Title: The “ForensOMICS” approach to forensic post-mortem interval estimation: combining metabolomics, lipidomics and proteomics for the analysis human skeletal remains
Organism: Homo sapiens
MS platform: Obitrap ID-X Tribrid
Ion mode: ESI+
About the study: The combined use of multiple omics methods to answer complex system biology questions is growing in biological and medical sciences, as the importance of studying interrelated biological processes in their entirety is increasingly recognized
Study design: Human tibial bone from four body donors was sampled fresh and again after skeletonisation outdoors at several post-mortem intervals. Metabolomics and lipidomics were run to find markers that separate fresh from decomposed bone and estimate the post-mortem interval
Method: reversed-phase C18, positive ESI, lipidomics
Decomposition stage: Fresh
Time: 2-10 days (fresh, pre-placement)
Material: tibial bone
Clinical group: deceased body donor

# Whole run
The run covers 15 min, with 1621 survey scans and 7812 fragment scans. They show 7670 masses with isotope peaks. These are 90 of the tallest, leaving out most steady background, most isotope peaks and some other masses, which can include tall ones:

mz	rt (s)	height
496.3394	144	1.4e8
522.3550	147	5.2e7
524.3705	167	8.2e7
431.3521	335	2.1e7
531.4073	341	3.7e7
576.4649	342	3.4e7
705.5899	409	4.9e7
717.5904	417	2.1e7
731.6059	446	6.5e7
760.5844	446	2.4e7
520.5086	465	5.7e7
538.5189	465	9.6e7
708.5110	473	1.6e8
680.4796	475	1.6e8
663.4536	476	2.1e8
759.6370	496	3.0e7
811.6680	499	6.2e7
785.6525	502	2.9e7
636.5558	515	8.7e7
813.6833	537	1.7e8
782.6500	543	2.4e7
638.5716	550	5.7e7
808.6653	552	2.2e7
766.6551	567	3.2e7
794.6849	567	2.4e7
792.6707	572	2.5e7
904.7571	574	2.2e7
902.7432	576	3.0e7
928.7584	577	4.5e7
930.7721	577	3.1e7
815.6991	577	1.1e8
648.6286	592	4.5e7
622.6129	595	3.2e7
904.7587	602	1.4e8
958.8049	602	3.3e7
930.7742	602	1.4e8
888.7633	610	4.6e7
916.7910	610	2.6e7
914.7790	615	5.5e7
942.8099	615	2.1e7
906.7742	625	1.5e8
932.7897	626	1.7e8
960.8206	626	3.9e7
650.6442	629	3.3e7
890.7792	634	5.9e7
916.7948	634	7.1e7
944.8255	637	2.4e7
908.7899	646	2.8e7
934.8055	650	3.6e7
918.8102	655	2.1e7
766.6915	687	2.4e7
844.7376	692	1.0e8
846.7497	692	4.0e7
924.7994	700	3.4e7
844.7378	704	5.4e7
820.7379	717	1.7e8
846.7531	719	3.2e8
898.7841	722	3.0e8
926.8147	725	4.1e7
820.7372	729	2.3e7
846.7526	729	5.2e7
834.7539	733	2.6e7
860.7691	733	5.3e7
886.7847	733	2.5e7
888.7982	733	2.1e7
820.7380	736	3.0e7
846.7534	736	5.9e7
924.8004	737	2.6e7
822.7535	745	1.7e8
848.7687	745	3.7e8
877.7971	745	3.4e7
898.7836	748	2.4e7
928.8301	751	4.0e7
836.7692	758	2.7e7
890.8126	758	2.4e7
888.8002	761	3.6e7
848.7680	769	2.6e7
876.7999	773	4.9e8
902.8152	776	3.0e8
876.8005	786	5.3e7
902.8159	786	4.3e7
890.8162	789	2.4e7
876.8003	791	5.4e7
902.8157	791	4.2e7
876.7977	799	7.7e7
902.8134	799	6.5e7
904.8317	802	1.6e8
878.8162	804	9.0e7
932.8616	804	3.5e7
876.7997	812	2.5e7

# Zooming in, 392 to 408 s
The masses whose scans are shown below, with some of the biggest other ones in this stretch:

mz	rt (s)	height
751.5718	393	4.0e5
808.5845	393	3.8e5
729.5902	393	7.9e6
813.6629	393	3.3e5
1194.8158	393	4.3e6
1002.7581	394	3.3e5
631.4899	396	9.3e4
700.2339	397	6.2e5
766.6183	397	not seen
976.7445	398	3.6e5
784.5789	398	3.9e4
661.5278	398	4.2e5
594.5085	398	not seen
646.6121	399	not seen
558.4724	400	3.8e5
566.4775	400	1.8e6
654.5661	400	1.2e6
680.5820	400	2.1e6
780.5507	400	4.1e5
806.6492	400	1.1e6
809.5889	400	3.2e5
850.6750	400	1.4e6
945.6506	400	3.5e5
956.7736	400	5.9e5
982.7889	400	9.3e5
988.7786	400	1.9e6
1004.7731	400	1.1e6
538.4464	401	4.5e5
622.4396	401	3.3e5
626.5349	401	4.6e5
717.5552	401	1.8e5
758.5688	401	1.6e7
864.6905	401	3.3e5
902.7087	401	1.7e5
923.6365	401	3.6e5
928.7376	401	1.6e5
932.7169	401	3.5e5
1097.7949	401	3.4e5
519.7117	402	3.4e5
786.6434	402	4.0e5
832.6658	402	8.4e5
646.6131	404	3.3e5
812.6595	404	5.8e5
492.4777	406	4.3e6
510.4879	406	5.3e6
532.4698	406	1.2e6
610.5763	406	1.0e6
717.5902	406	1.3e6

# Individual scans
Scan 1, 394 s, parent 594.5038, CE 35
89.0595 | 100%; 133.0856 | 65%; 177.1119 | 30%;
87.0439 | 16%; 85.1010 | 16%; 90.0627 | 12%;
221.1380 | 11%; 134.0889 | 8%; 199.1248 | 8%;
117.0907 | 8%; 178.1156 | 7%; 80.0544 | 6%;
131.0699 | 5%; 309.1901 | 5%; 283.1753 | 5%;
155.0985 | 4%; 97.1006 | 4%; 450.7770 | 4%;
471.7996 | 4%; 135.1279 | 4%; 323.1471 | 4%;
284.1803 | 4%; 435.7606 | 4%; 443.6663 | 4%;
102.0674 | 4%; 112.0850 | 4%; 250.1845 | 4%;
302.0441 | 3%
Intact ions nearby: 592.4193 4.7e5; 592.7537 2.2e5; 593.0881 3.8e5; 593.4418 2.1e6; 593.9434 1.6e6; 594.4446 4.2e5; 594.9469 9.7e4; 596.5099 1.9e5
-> Low-mass fragments fit 133.0856 C6H13O3+, 117.0907 C6H13O2+, 89.0595 C4H9O2+, 87.0439 C4H7O2+, 85.1010 C6H13+. Commonly read as 133.0856 (polyethylene glycol unit), 89.0595 (polyethylene glycol unit), though other structures fit.

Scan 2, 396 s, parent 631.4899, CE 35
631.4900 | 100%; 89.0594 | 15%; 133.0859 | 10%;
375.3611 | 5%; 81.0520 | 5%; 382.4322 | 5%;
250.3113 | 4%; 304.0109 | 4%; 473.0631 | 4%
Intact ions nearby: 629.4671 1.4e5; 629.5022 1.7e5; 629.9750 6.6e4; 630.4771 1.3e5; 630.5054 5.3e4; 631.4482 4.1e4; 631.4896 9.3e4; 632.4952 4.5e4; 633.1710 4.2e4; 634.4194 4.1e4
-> Best ion formula, uncertain: C37H68NaO6+.
Assigned peaks:
375.3611 C26H47O+
631.4900 C37H68NaO6+ (precursor)

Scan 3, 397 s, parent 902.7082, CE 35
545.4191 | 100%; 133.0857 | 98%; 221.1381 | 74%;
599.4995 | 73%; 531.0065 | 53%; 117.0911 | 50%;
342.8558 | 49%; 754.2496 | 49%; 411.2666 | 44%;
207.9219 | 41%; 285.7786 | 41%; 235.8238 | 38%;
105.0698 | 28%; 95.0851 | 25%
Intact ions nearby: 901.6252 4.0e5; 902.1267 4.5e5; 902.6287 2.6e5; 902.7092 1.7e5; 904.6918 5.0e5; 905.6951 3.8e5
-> Low-mass fragments fit 133.0857 C6H13O3+, 117.0911 C6H13O2+, 105.0698 C8H9+, 95.0851 C7H11+. Commonly read as 133.0857 (polyethylene glycol unit), though other structures fit. The spectrum may be mixed.

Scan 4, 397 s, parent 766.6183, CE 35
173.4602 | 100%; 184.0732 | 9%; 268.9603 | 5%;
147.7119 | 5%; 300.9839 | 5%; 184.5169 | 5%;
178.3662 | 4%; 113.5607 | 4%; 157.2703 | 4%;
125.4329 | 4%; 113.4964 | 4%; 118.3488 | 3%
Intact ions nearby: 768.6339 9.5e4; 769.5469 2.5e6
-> Best ion formula, uncertain: C45H84NO8+. Much of the strong signal is not assigned to this ion.

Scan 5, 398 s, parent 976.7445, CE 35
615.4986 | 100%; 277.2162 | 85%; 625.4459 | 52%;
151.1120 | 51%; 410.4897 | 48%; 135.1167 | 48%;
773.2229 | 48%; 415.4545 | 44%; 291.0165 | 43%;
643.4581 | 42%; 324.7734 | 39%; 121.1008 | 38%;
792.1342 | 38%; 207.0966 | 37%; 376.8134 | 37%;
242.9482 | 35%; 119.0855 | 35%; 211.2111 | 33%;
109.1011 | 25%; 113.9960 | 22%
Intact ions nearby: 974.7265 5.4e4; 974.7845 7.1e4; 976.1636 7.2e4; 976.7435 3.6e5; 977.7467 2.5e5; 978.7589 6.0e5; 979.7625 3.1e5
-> Low-mass fragments fit 135.1167 C10H15+, 121.1008 C9H13+, 119.0855 C9H11+, 109.1011 C8H13+.

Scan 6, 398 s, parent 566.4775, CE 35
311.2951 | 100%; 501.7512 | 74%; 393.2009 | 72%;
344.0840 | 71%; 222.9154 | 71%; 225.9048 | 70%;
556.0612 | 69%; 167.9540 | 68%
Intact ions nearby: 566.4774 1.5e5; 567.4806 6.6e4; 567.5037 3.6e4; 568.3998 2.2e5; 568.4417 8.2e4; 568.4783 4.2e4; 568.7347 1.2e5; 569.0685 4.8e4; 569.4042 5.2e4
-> Best ion formula, uncertain: C34H64NO5+. Much of the strong signal is not assigned to this ion.

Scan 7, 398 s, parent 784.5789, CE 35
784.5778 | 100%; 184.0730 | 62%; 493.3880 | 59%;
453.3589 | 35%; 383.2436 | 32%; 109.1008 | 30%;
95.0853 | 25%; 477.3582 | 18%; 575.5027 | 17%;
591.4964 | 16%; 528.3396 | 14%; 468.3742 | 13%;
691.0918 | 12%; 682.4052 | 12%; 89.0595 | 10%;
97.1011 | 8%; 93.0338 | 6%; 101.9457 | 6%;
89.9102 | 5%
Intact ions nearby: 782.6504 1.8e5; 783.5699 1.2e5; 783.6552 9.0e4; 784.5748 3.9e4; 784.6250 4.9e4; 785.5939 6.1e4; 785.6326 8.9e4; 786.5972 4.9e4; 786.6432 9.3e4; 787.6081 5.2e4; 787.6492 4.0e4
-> Low-mass fragments fit 109.1008 C8H13+, 97.1011 C7H13+, 95.0853 C7H11+, 93.0338 C6H5O+, 89.0595 C4H9O2+. Commonly read as 89.0595 (polyethylene glycol unit), though other structures fit. The spectrum may be mixed.

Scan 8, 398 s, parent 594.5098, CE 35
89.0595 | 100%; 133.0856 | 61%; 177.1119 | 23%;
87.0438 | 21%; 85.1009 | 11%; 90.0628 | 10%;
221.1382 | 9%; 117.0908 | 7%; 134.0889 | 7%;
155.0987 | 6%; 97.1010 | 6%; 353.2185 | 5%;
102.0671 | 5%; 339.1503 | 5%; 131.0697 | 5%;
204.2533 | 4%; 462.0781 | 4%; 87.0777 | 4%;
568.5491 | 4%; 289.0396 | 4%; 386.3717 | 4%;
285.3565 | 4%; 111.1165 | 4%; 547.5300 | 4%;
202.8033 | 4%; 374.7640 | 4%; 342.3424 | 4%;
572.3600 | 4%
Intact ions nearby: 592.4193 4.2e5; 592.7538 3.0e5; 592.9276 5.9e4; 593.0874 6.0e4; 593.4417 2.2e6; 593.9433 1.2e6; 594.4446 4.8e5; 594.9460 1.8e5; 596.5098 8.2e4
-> Likely formula C36H64O5 ([M+NH4]+, ion C36H68NO5+). This scan alone may not settle the call. (p = 0.75).
Assigned peaks:
85.1009 C6H13+
87.0438 C4H7O2+
97.1010 C7H13+
117.0908 C6H13O2+
131.0697 C6H11O3+

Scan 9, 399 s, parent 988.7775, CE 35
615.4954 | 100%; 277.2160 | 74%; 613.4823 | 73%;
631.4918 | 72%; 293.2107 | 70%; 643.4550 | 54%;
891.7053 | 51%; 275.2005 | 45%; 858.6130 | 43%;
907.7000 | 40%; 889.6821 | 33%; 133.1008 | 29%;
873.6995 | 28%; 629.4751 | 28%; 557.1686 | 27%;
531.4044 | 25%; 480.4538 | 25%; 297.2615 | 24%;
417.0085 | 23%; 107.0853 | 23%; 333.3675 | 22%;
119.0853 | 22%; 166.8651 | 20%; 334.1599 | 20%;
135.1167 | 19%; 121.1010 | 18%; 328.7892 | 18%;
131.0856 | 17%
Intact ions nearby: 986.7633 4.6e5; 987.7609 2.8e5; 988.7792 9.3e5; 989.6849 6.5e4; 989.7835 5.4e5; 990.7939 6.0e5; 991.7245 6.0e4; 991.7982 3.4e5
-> Low-mass fragments fit 135.1167 C10H15+, 133.1008 C10H13+, 131.0856 C10H11+, 121.1010 C9H13+, 119.0853 C9H11+, 107.0853 C8H11+.

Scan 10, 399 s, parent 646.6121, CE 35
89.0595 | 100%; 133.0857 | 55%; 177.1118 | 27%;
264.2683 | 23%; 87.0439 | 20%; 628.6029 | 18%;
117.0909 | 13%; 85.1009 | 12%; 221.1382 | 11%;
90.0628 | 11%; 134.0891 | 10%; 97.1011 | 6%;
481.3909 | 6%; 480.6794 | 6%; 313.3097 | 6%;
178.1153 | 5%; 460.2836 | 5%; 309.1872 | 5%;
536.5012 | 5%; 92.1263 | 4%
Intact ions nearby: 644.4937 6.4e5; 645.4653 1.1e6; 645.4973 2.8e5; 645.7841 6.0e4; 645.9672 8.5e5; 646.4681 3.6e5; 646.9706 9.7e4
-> Low-mass fragments fit 133.0857 C6H13O3+, 117.0909 C6H13O2+, 97.1011 C7H13+, 89.0595 C4H9O2+, 87.0439 C4H7O2+, 85.1009 C6H13+. Commonly read as 133.0857 (polyethylene glycol unit), 89.0595 (polyethylene glycol unit), though other structures fit.

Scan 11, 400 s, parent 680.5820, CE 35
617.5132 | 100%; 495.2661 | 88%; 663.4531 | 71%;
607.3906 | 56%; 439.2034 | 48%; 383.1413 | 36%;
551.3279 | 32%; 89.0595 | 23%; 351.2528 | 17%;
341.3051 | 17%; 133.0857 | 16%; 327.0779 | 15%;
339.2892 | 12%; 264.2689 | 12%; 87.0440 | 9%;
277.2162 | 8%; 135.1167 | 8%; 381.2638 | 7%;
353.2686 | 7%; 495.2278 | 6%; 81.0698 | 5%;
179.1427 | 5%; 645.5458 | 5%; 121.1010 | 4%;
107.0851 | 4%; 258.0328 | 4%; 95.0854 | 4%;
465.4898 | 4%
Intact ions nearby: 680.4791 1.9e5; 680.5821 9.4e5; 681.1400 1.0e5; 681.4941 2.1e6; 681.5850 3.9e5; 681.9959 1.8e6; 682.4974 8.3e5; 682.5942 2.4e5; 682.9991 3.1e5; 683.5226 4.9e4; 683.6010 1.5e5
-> Best ion formula, uncertain: C41H78NO6+.

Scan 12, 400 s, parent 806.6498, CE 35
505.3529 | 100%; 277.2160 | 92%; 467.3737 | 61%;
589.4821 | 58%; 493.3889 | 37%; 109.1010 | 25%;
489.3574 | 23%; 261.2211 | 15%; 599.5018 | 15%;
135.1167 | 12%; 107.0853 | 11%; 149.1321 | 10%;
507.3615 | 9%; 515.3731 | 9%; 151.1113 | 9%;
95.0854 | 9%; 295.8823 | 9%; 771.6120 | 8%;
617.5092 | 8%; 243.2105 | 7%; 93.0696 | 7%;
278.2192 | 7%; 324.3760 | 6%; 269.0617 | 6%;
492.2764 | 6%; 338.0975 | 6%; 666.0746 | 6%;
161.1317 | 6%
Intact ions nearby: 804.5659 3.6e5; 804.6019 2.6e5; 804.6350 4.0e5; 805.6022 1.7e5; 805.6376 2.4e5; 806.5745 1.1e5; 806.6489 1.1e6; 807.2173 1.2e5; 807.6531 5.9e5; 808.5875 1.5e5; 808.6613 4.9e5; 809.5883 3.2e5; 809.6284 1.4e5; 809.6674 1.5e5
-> Best ion formula, uncertain: C48H88NO8+.
Assigned peaks:
93.0696 C7H9+
95.0854 C7H11+
107.0853 C8H11+
109.1010 C8H13+
135.1167 C10H15+
149.1321 C11H17+
151.1113 C10H15O+
161.1317 C12H17+
243.2105 C18H27+
261.2211 C18H29O+
277.2160 C18H29O2+
489.3574 C30H49O5+
493.3889 C30H53O5+
505.3529 C30H49O6+
589.4821 C37H65O5+
599.5018 C39H67O4+
771.6120 C48H83O7+

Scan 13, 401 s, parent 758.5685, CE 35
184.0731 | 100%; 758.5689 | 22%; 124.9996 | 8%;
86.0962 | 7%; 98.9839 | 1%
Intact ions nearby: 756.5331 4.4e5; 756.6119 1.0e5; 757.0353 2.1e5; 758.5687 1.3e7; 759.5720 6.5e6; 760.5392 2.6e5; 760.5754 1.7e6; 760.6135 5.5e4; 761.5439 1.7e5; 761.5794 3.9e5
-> Likely the lipid PC 34:2 (C42H80NO8P, [M+H]+). (p = 0.83).
Assigned peaks:
86.0962 C5H12N+
124.9996 C2H6O4P+
184.0731 C5H15NO4P+
758.5689 C42H81NO8P+ (precursor)

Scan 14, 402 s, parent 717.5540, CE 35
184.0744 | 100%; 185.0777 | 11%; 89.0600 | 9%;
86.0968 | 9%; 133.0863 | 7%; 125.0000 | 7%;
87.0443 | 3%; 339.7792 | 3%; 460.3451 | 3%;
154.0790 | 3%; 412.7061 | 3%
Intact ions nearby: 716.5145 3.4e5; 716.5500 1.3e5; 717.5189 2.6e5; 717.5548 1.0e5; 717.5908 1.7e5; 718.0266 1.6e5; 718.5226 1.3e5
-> Best ion formula, uncertain: C39H78N2O7P+. The spectrum may be mixed.
Assigned peaks:
86.0968 C5H12N+
125.0000 C2H6O4P+

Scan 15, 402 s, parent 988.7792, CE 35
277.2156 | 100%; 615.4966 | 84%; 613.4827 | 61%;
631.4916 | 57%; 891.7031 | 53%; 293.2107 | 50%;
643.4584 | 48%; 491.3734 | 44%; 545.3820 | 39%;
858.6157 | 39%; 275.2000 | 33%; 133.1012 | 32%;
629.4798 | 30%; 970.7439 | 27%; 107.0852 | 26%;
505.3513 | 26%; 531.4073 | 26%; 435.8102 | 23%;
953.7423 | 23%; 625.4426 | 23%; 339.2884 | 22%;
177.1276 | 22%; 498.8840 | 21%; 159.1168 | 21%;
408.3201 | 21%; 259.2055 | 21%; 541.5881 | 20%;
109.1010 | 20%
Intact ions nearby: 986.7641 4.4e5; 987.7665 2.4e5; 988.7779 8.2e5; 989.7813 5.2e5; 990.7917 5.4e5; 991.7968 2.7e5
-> Mass differences fit H2O + NH3 to 953.7423. Low-mass fragments fit 159.1168 C12H15+, 133.1012 C10H13+, 109.1010 C8H13+, 107.0852 C8H11+.

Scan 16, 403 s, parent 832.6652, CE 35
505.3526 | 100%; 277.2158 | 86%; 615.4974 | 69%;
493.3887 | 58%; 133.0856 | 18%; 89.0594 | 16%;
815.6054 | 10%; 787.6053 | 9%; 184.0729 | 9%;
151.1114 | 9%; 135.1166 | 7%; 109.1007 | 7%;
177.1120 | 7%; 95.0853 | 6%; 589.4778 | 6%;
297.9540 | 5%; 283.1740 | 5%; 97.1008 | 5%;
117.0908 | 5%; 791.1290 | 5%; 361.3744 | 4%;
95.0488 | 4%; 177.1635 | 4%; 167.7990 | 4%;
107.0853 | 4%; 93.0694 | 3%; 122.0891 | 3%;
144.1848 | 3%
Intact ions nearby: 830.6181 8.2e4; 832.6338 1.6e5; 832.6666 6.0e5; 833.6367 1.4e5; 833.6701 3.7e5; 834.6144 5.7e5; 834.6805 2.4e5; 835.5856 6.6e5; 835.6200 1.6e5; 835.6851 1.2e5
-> Low-mass fragments fit 151.1114 C10H15O+, 135.1166 C10H15+, 133.0856 C6H13O3+, 109.1007 C8H13+, 95.0853 C7H11+, 89.0594 C4H9O2+. Commonly read as 133.0856 (polyethylene glycol unit), 89.0594 (polyethylene glycol unit), though other structures fit.

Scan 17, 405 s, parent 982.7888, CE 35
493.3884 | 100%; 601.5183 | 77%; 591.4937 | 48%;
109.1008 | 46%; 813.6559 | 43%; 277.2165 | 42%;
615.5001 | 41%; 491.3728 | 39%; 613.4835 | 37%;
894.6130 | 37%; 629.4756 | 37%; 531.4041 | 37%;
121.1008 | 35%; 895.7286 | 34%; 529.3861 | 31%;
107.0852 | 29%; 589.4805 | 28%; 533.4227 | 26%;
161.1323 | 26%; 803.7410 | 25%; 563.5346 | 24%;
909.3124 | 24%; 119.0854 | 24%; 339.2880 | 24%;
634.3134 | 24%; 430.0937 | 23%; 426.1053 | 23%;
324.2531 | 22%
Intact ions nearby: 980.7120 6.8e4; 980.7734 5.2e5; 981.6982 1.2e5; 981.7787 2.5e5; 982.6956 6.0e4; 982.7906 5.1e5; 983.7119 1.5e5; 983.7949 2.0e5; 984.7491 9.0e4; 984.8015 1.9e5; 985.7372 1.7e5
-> Low-mass fragments fit 161.1323 C12H17+, 121.1008 C9H13+, 119.0854 C9H11+, 109.1008 C8H13+, 107.0852 C8H11+.

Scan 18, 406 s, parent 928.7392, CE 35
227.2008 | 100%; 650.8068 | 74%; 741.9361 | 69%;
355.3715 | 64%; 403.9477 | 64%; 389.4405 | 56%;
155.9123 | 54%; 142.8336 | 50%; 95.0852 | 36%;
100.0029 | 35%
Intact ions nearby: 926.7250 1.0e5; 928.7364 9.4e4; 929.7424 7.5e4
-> Best ion formula, uncertain: C60H98NO6+. This scan alone may not settle the call. Much of the strong signal is not assigned to this ion.

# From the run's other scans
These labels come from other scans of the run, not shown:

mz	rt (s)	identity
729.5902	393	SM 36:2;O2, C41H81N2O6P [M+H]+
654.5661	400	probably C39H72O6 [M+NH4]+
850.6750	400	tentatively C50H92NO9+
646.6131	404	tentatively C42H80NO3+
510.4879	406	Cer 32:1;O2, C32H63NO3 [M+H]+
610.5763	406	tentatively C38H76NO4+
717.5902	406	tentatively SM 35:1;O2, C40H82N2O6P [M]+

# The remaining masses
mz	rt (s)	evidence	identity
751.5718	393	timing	probably [M+Na]+ of the molecule that gives 729.5902 (SM 36:2;O2)
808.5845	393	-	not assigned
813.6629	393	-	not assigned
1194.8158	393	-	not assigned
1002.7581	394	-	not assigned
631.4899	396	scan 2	tentatively C37H68NaO6+
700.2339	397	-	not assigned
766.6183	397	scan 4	tentatively C45H84NO8+ (the spectrum may be mixed) (not in the survey scan, so doubtful)
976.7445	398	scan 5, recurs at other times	not assigned (perhaps background, or a peak's tail)
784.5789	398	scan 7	not assigned
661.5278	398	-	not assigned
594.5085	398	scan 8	probably C36H64O5 [M+NH4]+ (not in the survey scan, so doubtful)
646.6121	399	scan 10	not assigned
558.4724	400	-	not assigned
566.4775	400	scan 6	tentatively C34H64NO5+ (the spectrum may be mixed)
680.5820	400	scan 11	tentatively C41H78NO6+
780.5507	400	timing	probably [M+Na]+ of the molecule that gives 758.5688 (likely PC 34:2)
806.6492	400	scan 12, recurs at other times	tentatively C48H88NO8+ (perhaps background, or a peak's tail)
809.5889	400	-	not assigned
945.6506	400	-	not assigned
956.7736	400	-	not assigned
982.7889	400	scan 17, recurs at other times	not assigned (perhaps background, or a peak's tail)
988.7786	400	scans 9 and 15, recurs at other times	not assigned (perhaps background, or a peak's tail)
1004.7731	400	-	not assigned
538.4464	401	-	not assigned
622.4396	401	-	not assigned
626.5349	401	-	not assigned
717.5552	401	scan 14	tentatively C39H78N2O7P+ (the spectrum may be mixed)
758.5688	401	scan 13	likely PC 34:2, C42H80NO8P [M+H]+
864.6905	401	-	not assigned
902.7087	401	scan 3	not assigned
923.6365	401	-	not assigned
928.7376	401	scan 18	tentatively C60H98NO6+ (the spectrum may be mixed)
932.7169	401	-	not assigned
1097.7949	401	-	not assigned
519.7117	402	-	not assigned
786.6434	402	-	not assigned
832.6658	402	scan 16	not assigned
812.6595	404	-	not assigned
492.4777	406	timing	probably [M+H-H2O]+ of the molecule that gives 510.4879 (Cer 32:1;O2)
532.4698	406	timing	probably [M+Na]+ of the molecule that gives 510.4879 (Cer 32:1;O2)

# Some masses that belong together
- At 393 s, 2 masses probably come from one molecule, SM 36:2;O2 (C41H81N2O6P): 729.5902 [M+H]+ and 751.5718 [M+Na]+.
- At 401 s, 2 masses probably come from one molecule, likely PC 34:2 (C42H80NO8P): 758.5688 [M+H]+ and 780.5507 [M+Na]+.
- At 406 s, 3 masses probably come from one molecule, Cer 32:1;O2 (C32H63NO3): 510.4879 [M+H]+, 532.4698 [M+Na]+ and 492.4777 [M+H-H2O]+.